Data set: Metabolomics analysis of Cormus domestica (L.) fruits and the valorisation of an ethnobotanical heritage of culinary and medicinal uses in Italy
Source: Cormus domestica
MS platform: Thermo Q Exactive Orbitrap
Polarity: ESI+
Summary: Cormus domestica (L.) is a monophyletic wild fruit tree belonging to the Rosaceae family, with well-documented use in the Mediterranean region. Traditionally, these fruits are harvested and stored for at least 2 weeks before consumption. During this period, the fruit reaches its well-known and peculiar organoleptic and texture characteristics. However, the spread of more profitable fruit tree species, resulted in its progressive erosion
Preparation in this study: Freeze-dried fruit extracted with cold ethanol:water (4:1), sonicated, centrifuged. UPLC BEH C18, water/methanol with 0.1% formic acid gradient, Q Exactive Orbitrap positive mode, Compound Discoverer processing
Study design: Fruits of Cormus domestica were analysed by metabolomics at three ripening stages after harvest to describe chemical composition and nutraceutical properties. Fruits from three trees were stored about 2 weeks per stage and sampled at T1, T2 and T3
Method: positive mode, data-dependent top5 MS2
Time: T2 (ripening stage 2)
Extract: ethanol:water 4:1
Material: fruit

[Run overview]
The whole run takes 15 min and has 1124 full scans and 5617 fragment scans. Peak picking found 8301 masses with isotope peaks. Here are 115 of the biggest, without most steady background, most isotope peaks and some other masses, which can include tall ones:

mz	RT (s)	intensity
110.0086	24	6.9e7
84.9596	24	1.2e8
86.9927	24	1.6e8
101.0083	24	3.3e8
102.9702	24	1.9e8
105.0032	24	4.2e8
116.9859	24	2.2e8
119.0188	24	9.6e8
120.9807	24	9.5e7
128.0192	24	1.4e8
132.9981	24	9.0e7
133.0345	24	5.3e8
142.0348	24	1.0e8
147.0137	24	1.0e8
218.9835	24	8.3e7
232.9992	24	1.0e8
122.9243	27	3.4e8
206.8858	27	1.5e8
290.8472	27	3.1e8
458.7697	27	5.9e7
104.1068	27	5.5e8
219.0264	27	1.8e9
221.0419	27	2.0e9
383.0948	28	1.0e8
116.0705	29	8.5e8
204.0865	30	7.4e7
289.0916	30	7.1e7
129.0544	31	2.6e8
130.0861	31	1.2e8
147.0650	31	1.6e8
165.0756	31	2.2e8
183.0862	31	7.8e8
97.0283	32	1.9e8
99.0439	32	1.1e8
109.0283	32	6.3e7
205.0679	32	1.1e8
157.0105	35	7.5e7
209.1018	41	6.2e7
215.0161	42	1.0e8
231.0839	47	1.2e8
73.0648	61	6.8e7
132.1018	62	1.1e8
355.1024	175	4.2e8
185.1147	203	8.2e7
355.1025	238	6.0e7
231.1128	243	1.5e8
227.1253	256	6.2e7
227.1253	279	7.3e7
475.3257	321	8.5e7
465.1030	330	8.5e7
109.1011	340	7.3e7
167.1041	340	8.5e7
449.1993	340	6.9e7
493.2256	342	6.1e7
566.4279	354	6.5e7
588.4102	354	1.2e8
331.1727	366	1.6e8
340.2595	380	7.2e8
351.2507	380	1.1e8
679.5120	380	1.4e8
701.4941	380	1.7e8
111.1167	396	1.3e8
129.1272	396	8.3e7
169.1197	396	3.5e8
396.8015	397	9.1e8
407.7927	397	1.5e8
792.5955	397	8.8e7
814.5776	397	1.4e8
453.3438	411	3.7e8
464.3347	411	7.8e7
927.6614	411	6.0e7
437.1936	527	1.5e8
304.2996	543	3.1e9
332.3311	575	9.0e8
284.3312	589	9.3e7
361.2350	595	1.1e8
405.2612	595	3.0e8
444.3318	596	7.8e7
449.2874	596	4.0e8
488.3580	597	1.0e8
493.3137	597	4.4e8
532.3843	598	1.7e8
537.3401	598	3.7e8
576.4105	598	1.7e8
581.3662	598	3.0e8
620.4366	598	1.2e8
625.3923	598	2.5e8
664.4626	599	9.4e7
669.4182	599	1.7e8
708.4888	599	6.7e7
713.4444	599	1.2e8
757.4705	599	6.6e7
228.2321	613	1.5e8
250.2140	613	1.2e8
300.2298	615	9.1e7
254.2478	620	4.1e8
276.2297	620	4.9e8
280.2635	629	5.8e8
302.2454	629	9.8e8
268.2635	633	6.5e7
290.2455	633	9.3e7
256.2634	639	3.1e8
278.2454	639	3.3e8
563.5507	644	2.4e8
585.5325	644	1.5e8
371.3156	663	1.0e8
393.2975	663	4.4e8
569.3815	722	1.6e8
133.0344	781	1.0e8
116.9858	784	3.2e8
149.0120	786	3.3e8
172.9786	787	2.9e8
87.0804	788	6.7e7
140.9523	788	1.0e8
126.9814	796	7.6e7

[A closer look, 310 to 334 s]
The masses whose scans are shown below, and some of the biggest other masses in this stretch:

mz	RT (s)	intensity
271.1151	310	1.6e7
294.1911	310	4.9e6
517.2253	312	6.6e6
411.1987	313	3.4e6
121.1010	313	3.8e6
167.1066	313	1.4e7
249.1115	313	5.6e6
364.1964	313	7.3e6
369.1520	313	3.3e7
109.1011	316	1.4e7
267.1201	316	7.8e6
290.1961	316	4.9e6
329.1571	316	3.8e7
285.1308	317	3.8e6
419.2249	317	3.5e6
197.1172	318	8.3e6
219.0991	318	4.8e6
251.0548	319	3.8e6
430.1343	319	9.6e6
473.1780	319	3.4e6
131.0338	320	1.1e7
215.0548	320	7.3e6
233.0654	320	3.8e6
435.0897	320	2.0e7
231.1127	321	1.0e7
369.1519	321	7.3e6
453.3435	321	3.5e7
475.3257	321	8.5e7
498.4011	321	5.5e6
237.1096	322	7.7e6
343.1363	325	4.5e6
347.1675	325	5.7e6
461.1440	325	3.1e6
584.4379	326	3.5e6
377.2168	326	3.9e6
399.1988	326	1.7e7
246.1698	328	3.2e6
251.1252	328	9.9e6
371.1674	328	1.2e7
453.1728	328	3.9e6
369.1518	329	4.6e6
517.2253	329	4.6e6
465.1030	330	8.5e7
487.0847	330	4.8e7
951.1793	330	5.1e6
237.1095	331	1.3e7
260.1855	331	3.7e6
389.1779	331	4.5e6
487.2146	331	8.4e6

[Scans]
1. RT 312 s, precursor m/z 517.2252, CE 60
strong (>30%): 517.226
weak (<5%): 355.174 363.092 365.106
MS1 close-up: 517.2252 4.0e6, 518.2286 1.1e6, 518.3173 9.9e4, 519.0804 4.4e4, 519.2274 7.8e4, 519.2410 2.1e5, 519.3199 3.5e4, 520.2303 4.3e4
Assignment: Ion formula C22H38NaO12+; adduct and structure open.
Fragment ions:
  517.226 precursor
  365.106 C12H22NaO11+
  363.092 C14H19O11+
  355.174 C16H28NaO7+

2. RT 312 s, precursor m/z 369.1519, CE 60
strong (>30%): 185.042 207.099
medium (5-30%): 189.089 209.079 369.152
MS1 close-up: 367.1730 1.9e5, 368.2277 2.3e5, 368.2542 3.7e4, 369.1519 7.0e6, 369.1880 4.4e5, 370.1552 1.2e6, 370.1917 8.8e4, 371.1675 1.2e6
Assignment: Ion C16H26NaO8+, likely [M+Na]+ of C16H26O8; structure open.
Fragment ions:
  369.152 precursor
  209.079 C9H14NaO4+
  207.099 C10H16NaO3+
  189.089 C10H14NaO2+
  185.042 C6H10NaO5+

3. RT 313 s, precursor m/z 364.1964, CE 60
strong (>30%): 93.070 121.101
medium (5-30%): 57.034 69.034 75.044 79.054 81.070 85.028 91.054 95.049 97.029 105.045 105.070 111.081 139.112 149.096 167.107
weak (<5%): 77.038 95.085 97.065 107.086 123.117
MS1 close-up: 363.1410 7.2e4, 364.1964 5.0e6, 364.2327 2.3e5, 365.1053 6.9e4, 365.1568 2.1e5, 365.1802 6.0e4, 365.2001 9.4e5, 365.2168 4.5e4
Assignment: Comes out with scan 2, and the two masses fit one molecule, C16H26O8, as [M+Na]+ there and [M+NH4]+ here. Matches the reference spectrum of [(2S,3R,4S,5S,6R)-3,4,5-trihydroxy-6-(hydroxymethyl)oxan-2-yl] (2E,6E)-8-hydroxy-2,6-dimethylocta-2,6-dienoate. Formula C16H26O8, ion [M+NH4]+, structure CC(=CCO)CCC=C(C)C(=O)OC1OC(CO)C(O)C(O)C1O. Isomers are not excluded.
Fragment ions:
  149.096 C10H13O+
  139.112 C9H15O+
  123.117 C9H15+
  121.101 C9H13+
  111.081 C7H11O+
  107.086 C8H11+
  105.070 C8H9+
  97.065 C6H9O+
  97.029 C5H5O2+
  95.085 C7H11+
  95.049 C6H7O+
  93.070 C7H9+
  91.054 C7H7+
  85.028 C4H5O2+
  81.070 C6H9+
  79.054 C6H7+
  77.038 C6H5+
  75.044 C3H7O2+
  69.034 C4H5O+
  57.034 C3H5O+

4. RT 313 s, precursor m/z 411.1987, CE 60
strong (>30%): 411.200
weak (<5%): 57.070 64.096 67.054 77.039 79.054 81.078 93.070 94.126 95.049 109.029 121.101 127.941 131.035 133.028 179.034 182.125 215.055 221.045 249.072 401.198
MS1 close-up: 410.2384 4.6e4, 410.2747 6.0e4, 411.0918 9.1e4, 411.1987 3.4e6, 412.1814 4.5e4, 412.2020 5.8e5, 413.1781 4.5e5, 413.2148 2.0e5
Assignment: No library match. Formula: undetermined. By mass alone: 121.101 C9H13+, 109.029 C6H5O2+, 95.049 C6H7O+, 93.070 C7H9+, 79.054 C6H7+, 77.039 C6H5+, 67.054 C5H7+, 57.070 C4H9+.

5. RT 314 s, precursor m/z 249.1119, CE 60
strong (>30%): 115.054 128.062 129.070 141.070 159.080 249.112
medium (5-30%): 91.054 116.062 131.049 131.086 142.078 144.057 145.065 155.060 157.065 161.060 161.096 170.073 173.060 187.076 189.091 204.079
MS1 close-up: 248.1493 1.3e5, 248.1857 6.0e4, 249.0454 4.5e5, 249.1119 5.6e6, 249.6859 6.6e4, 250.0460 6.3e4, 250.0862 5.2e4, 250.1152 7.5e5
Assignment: Ion formula C14H17O4+; adduct and structure open.
Fragment ions:
  249.112 precursor
  204.079 C12H12O3+•
  189.091 C12H13O2+ (loss of C2H4O2)
  187.076 C12H11O2+ (loss of C2H6O2)
  173.060 C11H9O2+ (loss of C3H8O2)
  170.073 C12H10O+•
  161.096 C11H13O+ (loss of C3H4O3)
  161.060 C10H9O2+ (loss of C4H8O2)
  159.080 C11H11O+ (loss of C3H6O3)
  157.065 C11H9O+ (loss of C3H8O3)
  145.065 C10H9O+
  144.057 C10H8O+•
  142.078 C11H10+•
  141.070 C11H9+
  131.086 C10H11+
  131.049 C9H7O+
  129.070 C10H9+
  128.062 C10H8+•
  116.062 C9H8+•
  115.054 C9H7+
  91.054 C7H7+

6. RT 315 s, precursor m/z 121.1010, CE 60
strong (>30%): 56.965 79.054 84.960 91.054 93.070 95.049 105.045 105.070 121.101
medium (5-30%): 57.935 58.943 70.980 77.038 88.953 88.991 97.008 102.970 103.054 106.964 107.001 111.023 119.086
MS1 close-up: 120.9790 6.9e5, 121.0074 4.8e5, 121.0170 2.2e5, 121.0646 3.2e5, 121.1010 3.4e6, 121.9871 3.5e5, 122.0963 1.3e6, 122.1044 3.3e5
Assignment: Comes out with scan 3, which has this ion among its fragments, so it may be a piece formed before the scan. Without that clue: Ion formula C9H13+; adduct and structure open. Some main peaks are unassigned, so the spectrum may be mixed.

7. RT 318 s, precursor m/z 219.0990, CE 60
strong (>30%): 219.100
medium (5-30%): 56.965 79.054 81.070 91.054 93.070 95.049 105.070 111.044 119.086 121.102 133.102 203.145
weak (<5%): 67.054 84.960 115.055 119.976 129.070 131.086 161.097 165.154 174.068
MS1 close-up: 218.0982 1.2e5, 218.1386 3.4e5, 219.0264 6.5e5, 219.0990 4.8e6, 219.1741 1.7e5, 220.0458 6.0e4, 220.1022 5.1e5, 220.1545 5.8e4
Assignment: [M+Na]+ of C11H16O3; best candidate, uncertain: Loliolide, CC1(C)CC(O)CC2(C)OC(=O)C=C12. Another ion of the same compound would help confirm this.
Fragment ions:
  219.100 precursor
  161.097 C11H13O+
  133.102 C10H13+ (loss of CH3NaO3)
  131.086 C10H11+
  129.070 C10H9+
  121.102 C9H13+ (loss of C2H3NaO3)
  119.086 C9H11+
  115.055 C9H7+
  111.044 C6H7O2+
  105.070 C8H9+
  95.049 C6H7O+
  93.070 C7H9+
  91.054 C7H7+
  81.070 C6H9+
  79.054 C6H7+
  67.054 C5H7+

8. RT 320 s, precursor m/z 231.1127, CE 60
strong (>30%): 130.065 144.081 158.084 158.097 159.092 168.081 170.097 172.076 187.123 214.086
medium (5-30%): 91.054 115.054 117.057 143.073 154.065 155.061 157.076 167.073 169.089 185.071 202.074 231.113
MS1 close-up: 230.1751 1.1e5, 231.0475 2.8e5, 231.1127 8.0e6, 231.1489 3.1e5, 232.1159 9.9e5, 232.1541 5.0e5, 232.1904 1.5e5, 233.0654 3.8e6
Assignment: Ion C13H15N2O2+, likely [M+H]+ of C13H14N2O2; structure open.
Fragment ions:
  231.113 precursor
  214.086 C13H12NO2+ (loss of NH3)
  202.074 C11H10N2O2+•
  187.123 C12H15N2+ (loss of CO2)
  185.071 C11H9N2O+ (loss of C2H6O)
  172.076 C11H10NO+ (loss of C2H5NO)
  170.097 C12H12N+ (loss of CH3NO2)
  169.089 C12H11N+•
  168.081 C12H10N+ (loss of CH5NO2)
  167.073 C12H9N+•
  159.092 C10H11N2+ (loss of C3H4O2)
  158.097 C11H12N+ (loss of C2H3NO2)
  158.084 C10H10N2+•
  157.076 C10H9N2+ (loss of C3H6O2)
  155.061 C10H7N2+ (loss of C3H8O2)
  154.065 C11H8N+ (loss of C2H7NO2)
  144.081 C10H10N+ (loss of C3H5NO2)
  143.073 C10H9N+•
  130.065 C9H8N+
  117.057 C8H7N+•
  115.054 C9H7+
  91.054 C7H7+

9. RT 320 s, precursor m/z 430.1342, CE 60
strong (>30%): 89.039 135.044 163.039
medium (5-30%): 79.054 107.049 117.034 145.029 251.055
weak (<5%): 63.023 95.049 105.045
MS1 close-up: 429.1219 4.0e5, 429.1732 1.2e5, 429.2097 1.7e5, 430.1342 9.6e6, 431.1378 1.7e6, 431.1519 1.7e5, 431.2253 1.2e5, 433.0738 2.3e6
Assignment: Ion C18H24NO11+, likely [M+NH4]+ of C18H20O11; structure open.
Fragment ions:
  251.055 C12H11O6+
  163.039 C9H7O3+
  145.029 C9H5O2+
  135.044 C8H7O2+
  117.034 C8H5O+
  107.049 C7H7O+
  89.039 C7H5+
  79.054 C6H7+

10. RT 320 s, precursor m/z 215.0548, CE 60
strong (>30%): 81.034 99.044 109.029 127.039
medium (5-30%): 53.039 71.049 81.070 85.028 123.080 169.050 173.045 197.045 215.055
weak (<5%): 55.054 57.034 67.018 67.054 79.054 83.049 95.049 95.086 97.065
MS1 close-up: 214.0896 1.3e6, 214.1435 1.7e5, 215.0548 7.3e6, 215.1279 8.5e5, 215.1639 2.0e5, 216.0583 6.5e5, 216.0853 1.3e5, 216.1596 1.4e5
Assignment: Ion C9H11O6+, likely [M+H]+ of C9H10O6; structure open.
Fragment ions:
  215.055 precursor
  197.045 C9H9O5+ (loss of H2O)
  173.045 C7H9O5+ (loss of C2H2O)
  169.050 C8H9O4+ (loss of CH2O2)
  127.039 C6H7O3+ (loss of C3H4O3)
  109.029 C6H5O2+
  99.044 C5H7O2+
  95.049 C6H7O+
  85.028 C4H5O2+
  81.070 C6H9+
  81.034 C5H5O+
  71.049 C4H7O+
  55.054 C4H7+
  53.039 C4H5+

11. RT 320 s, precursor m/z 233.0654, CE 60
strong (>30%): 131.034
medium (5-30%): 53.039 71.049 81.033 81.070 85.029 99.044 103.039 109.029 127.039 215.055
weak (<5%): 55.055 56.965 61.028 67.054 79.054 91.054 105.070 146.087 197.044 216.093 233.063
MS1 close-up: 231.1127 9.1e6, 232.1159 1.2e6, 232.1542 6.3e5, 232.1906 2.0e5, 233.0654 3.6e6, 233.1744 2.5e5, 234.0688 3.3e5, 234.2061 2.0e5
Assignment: Ion formula C9H13O7+; adduct and structure open.
Fragment ions:
  215.055 C9H11O6+ (loss of H2O)
  197.044 C9H9O5+ (loss of 2 H2O)
  131.034 C5H7O4+
  127.039 C6H7O3+
  109.029 C6H5O2+
  103.039 C4H7O3+
  99.044 C5H7O2+
  85.029 C4H5O2+
  81.070 C6H9+
  81.033 C5H5O+
  71.049 C4H7O+
  67.054 C5H7+
  53.039 C4H5+

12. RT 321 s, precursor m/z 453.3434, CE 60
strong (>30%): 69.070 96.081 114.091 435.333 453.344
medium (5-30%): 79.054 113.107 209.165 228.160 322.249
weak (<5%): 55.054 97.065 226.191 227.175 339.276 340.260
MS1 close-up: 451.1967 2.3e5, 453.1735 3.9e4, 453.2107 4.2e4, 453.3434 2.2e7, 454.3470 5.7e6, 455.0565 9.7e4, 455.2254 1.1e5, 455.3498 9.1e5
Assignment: Ion formula C24H45N4O4+; adduct and structure open. Likely class: Lactams.
Fragment ions:
  453.344 precursor
  435.333 C24H43N4O3+ (loss of H2O)
  322.249 C18H32N3O2+
  228.160 C12H22NO3+
  227.175 C12H23N2O2+
  226.191 C12H24N3O+
  209.165 C12H21N2O+
  114.091 C6H12NO+
  113.107 C6H13N2+
  97.065 C6H9O+
  96.081 C6H10N+
  79.054 C6H7+
  69.070 C5H9+

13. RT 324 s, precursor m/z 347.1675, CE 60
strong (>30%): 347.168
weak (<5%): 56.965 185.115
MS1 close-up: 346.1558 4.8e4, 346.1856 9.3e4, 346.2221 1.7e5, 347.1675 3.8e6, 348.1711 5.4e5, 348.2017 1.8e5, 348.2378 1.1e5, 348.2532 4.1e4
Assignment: Best ion formula, uncertain: C14H28NaO8+. This scan alone may not settle the call.
Fragment ions:
  347.168 precursor
  185.115 C8H18NaO3+

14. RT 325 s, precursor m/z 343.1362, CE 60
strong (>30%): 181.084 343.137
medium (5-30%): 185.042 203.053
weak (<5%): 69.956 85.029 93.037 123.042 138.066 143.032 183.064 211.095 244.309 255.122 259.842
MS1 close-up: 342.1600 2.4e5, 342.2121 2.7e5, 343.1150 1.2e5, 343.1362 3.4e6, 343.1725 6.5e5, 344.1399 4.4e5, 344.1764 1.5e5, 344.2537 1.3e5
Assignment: Ion C14H24NaO8+, likely [M+Na]+ of C14H24O8; structure open.
Fragment ions:
  343.137 precursor
  211.095 C9H16NaO4+
  203.053 C6H12NaO6+
  185.042 C6H10NaO5+
  183.064 C7H12NaO4+
  181.084 C8H14NaO3+
  143.032 C4H8NaO4+
  123.042 C5H8NaO2+
  85.029 C4H5O2+

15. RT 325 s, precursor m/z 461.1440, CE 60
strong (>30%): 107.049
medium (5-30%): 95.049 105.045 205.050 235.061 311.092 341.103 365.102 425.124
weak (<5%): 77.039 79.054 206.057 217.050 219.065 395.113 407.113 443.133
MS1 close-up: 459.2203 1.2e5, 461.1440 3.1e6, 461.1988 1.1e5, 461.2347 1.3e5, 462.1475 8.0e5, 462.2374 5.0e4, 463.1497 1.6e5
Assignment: Ion C23H25O10+, likely [M+H]+ of C23H24O10; structure open.
Fragment ions:
  443.133 C23H23O9+ (loss of H2O)
  425.124 C23H21O8+ (loss of 2 H2O)
  395.113 C22H19O7+
  365.102 C21H17O6+
  341.103 C19H17O6+
  311.092 C18H15O5+
  235.061 C12H11O5+
  205.050 C11H9O4+
  107.049 C7H7O+
  95.049 C6H7O+
  79.054 C6H7+

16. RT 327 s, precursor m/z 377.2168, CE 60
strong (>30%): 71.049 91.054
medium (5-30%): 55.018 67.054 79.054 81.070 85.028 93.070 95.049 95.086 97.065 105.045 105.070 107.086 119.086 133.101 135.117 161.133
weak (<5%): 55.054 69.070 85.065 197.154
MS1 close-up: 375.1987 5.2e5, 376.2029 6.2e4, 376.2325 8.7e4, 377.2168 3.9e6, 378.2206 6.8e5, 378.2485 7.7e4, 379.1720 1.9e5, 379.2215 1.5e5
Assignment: Ion C18H33O8+, likely [M+H]+ of C18H32O8; structure open.
Fragment ions:
  197.154 C12H21O2+
  161.133 C12H17+
  135.117 C10H15+
  133.101 C10H13+
  119.086 C9H11+
  107.086 C8H11+
  105.070 C8H9+
  97.065 C6H9O+
  95.086 C7H11+
  95.049 C6H7O+
  93.070 C7H9+
  91.054 C7H7+
  85.065 C5H9O+
  85.028 C4H5O2+
  81.070 C6H9+
  79.054 C6H7+
  71.049 C4H7O+
  69.070 C5H9+
  67.054 C5H7+
  55.054 C4H7+
  55.018 C3H3O+

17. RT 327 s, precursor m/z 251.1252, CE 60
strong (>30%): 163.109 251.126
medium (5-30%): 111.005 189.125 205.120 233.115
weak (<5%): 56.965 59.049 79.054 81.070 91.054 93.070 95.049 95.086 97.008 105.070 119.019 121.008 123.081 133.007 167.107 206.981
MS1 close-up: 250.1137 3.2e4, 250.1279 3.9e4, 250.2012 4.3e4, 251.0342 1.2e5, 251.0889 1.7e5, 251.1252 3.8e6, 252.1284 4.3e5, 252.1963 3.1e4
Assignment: Ion C12H20NaO4+, likely [M+Na]+ of C12H20O4; structure open.
Fragment ions:
  251.126 precursor
  233.115 C12H18NaO3+ (loss of H2O)
  205.120 C11H18NaO2+ (loss of CH2O2)
  189.125 C11H18NaO+ (loss of CH2O3)
  167.107 C10H15O2+ (loss of C2H5NaO2)
  163.109 C9H16NaO+ (loss of C3H4O3)
  123.081 C8H11O+
  111.005 C3H4NaO3+
  105.070 C8H9+
  95.086 C7H11+
  95.049 C6H7O+
  93.070 C7H9+
  91.054 C7H7+
  81.070 C6H9+
  79.054 C6H7+
  59.049 C3H7O+

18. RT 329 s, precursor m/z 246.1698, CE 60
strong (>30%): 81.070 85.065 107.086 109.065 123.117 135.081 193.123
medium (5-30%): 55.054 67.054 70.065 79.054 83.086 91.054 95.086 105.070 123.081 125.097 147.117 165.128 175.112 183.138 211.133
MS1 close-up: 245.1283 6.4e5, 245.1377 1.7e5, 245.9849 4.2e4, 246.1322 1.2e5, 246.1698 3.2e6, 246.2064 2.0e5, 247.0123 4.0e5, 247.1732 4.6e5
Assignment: Comes out with scan 17, and the two masses fit one molecule, C12H20O4, as [M+Na]+ there and [M+NH4]+ here. That would make the ion C12H24NO4+.
Fragment ions:
  211.133 C12H19O3+ (loss of H2O + NH3)
  193.123 C12H17O2+ (loss of 2 H2O + NH3)
  183.138 C11H19O2+ (loss of CH5NO2)
  175.112 C12H15O+
  165.128 C11H17O+
  147.117 C11H15+
  135.081 C9H11O+
  125.097 C8H13O+
  123.117 C9H15+
  123.081 C8H11O+
  109.065 C7H9O+
  107.086 C8H11+
  105.070 C8H9+
  95.086 C7H11+
  91.054 C7H7+
  85.065 C5H9O+
  83.086 C6H11+
  81.070 C6H9+
  79.054 C6H7+
  67.054 C5H7+
  55.054 C4H7+

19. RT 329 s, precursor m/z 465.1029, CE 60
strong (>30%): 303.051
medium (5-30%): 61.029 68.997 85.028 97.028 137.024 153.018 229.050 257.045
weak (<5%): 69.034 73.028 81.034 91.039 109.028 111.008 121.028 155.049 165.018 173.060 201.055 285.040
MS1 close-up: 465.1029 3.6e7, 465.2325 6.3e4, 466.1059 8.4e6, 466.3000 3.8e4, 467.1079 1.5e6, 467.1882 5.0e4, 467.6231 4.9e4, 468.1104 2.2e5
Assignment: [M+H]+, C21H20O12, O=c1c(OC2OC(CO)C(O)C(O)C2O)c(-c2ccc(O)c(O)c2)oc2cc(O)cc(O)c12, Hyperoside [level 2] Isomers are not excluded.
Fragment ions:
  303.051 C15H11O7+
  285.040 C15H9O6+
  257.045 C14H9O5+
  229.050 C13H9O4+
  201.055 C12H9O3+
  173.060 C11H9O2+
  165.018 C8H5O4+
  155.049 C11H7O+
  153.018 C7H5O4+
  137.024 C7H5O3+
  121.028 C7H5O2+
  111.008 C5H3O3+
  109.028 C6H5O2+
  97.028 C5H5O2+
  91.039 C3H7O3+
  85.028 C4H5O2+
  81.034 C5H5O+
  73.028 C3H5O2+
  69.034 C4H5O+
  68.997 C3HO2+
  61.029 C2H5O2+

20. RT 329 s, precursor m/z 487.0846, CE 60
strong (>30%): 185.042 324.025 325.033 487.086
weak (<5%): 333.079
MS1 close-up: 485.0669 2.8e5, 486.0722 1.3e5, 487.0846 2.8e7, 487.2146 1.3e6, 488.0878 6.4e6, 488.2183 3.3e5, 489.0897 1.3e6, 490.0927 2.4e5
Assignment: Elutes with scan 19, and together they fit one molecule, C21H20O12, as [M+H]+ there and [M+Na]+ here. So this ion is probably C21H20NaO12+.
Fragment ions:
  487.086 precursor
  325.033 C15H10NaO7+
  324.025 C15H9NaO7+•
  185.042 C6H10NaO5+

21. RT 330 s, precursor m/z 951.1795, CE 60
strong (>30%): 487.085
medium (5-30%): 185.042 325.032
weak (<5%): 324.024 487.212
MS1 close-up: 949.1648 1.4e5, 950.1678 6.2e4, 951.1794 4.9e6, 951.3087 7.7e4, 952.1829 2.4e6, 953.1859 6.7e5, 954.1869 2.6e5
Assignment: Comes out with scan 19, and the two masses fit one molecule, C21H20O12, as [M+H]+ there and [2M+Na]+ here. The ion is then C42H40NaO24+.
Fragment ions:
  487.085 C21H20NaO12+
  325.032 C15H10NaO7+
  185.042 C6H10NaO5+

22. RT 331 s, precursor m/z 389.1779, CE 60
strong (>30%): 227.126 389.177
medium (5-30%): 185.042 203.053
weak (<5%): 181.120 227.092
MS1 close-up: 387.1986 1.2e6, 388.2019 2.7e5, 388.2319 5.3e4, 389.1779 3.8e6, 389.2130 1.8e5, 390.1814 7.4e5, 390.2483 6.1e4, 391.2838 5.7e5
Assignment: Ion C16H30NaO9+, likely [M+Na]+ of C16H30O9; structure open. Likely class: Fatty Acyls.
Fragment ions:
  389.177 precursor
  227.126 C10H20NaO4+
  203.053 C6H12NaO6+
  185.042 C6H10NaO5+

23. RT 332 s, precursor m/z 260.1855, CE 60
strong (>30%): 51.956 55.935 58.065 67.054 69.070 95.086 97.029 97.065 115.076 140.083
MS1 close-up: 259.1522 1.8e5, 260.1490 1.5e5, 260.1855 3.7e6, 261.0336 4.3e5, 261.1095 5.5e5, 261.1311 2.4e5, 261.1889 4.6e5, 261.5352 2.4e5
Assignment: Ion formula C13H26NO4+; adduct and structure open.
Fragment ions:
  115.076 C6H11O2+
  97.065 C6H9O+
  97.029 C5H5O2+
  95.086 C7H11+
  69.070 C5H9+
  67.054 C5H7+
  58.065 C3H8N+

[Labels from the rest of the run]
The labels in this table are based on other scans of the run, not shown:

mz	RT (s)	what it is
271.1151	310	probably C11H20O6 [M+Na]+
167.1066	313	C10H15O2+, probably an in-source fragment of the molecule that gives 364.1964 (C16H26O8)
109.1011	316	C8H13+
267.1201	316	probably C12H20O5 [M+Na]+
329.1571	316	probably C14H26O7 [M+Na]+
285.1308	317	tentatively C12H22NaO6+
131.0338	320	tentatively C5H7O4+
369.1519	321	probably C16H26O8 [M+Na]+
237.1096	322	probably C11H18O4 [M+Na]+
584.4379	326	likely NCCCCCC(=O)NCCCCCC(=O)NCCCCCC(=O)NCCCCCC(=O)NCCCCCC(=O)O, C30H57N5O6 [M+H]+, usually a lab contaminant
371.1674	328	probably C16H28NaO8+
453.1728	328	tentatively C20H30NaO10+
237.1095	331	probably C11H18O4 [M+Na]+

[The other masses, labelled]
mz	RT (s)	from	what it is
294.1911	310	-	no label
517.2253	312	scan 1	C22H38NaO12+
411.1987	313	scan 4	no label
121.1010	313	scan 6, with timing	C9H13+, probably an in-source fragment of the molecule that gives 364.1964 (C16H26O8)
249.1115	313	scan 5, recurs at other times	C14H17O4+ (perhaps background, or a peak's tail)
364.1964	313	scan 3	putatively [(2S,3R,4S,5S,6R)-3,4,5-trihydroxy-6-(hydroxymethyl)oxan-2-yl] (2E,6E)-8-hydroxy-2,6-dimethylocta-2,6-dienoate or an isomer, C16H26O8 [M+NH4]+
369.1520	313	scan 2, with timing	probably [M+Na]+ of the molecule that gives 364.1964 (C16H26O8)
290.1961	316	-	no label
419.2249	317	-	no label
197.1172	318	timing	probably [M+H]+ of the molecule that gives 219.0991 (tentatively Loliolide)
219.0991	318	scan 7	tentatively Loliolide, C11H16O3 [M+Na]+
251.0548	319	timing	probably an in-source fragment of the molecule that gives 430.1343 (C18H20O11)
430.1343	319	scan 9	probably C18H20O11 [M+NH4]+
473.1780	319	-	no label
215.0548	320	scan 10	probably C9H10O6 [M+H]+
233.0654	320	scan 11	C9H13O7+
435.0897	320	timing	probably [M+Na]+ of the molecule that gives 430.1343 (C18H20O11)
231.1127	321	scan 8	probably C13H14N2O2 [M+H]+
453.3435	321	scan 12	C24H45N4O4+
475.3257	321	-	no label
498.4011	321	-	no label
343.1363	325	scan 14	probably C14H24O8 [M+Na]+
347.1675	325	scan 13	tentatively C14H28NaO8+
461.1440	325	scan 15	probably C23H24O10 [M+H]+
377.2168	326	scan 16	probably C18H32O8 [M+H]+
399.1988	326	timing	probably [M+Na]+ of the molecule that gives 377.2168 (C18H32O8)
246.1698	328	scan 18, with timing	probably [M+NH4]+ of the molecule that gives 251.1252 (C12H20O4)
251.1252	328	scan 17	probably C12H20O4 [M+Na]+
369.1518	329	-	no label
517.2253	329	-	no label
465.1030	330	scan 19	putatively Hyperoside or an isomer, C21H20O12 [M+H]+
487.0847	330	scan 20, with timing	probably [M+Na]+ of the molecule that gives 465.1030 (putatively Hyperoside or an isomer)
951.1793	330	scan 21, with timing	probably [2M+Na]+ of the molecule that gives 465.1030 (putatively Hyperoside or an isomer)
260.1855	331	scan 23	C13H26NO4+
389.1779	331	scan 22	probably C16H30O9 [M+Na]+
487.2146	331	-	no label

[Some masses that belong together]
- At 313 s, 4 masses probably come from one molecule, putatively [(2S,3R,4S,5S,6R)-3,4,5-trihydroxy-6-(hydroxymethyl)oxan-2-yl] (2E,6E)-8-hydroxy-2,6-dimethylocta-2,6-dienoate or an isomer (C16H26O8): 364.1964 [M+NH4]+, 369.1520 [M+Na]+, 121.1010 fragment and 167.1066 fragment.
- At 318 s, 2 masses probably come from one molecule, tentatively Loliolide (C11H16O3): 219.0991 [M+Na]+ and 197.1172 [M+H]+.
- At 319 s, 3 masses probably come from one molecule, C18H20O11: 430.1343 [M+NH4]+, 435.0897 [M+Na]+ and 251.0548 fragment.
- At 326 s, 2 masses probably come from one molecule, C18H32O8: 377.2168 [M+H]+ and 399.1988 [M+Na]+.
- At 328 s, 2 masses probably come from one molecule, C12H20O4: 251.1252 [M+Na]+ and 246.1698 [M+NH4]+.
- At 330 s, 3 masses probably come from one molecule, putatively Hyperoside or an isomer (C21H20O12): 465.1030 [M+H]+, 487.0847 [M+Na]+ and 951.1793 [2M+Na]+.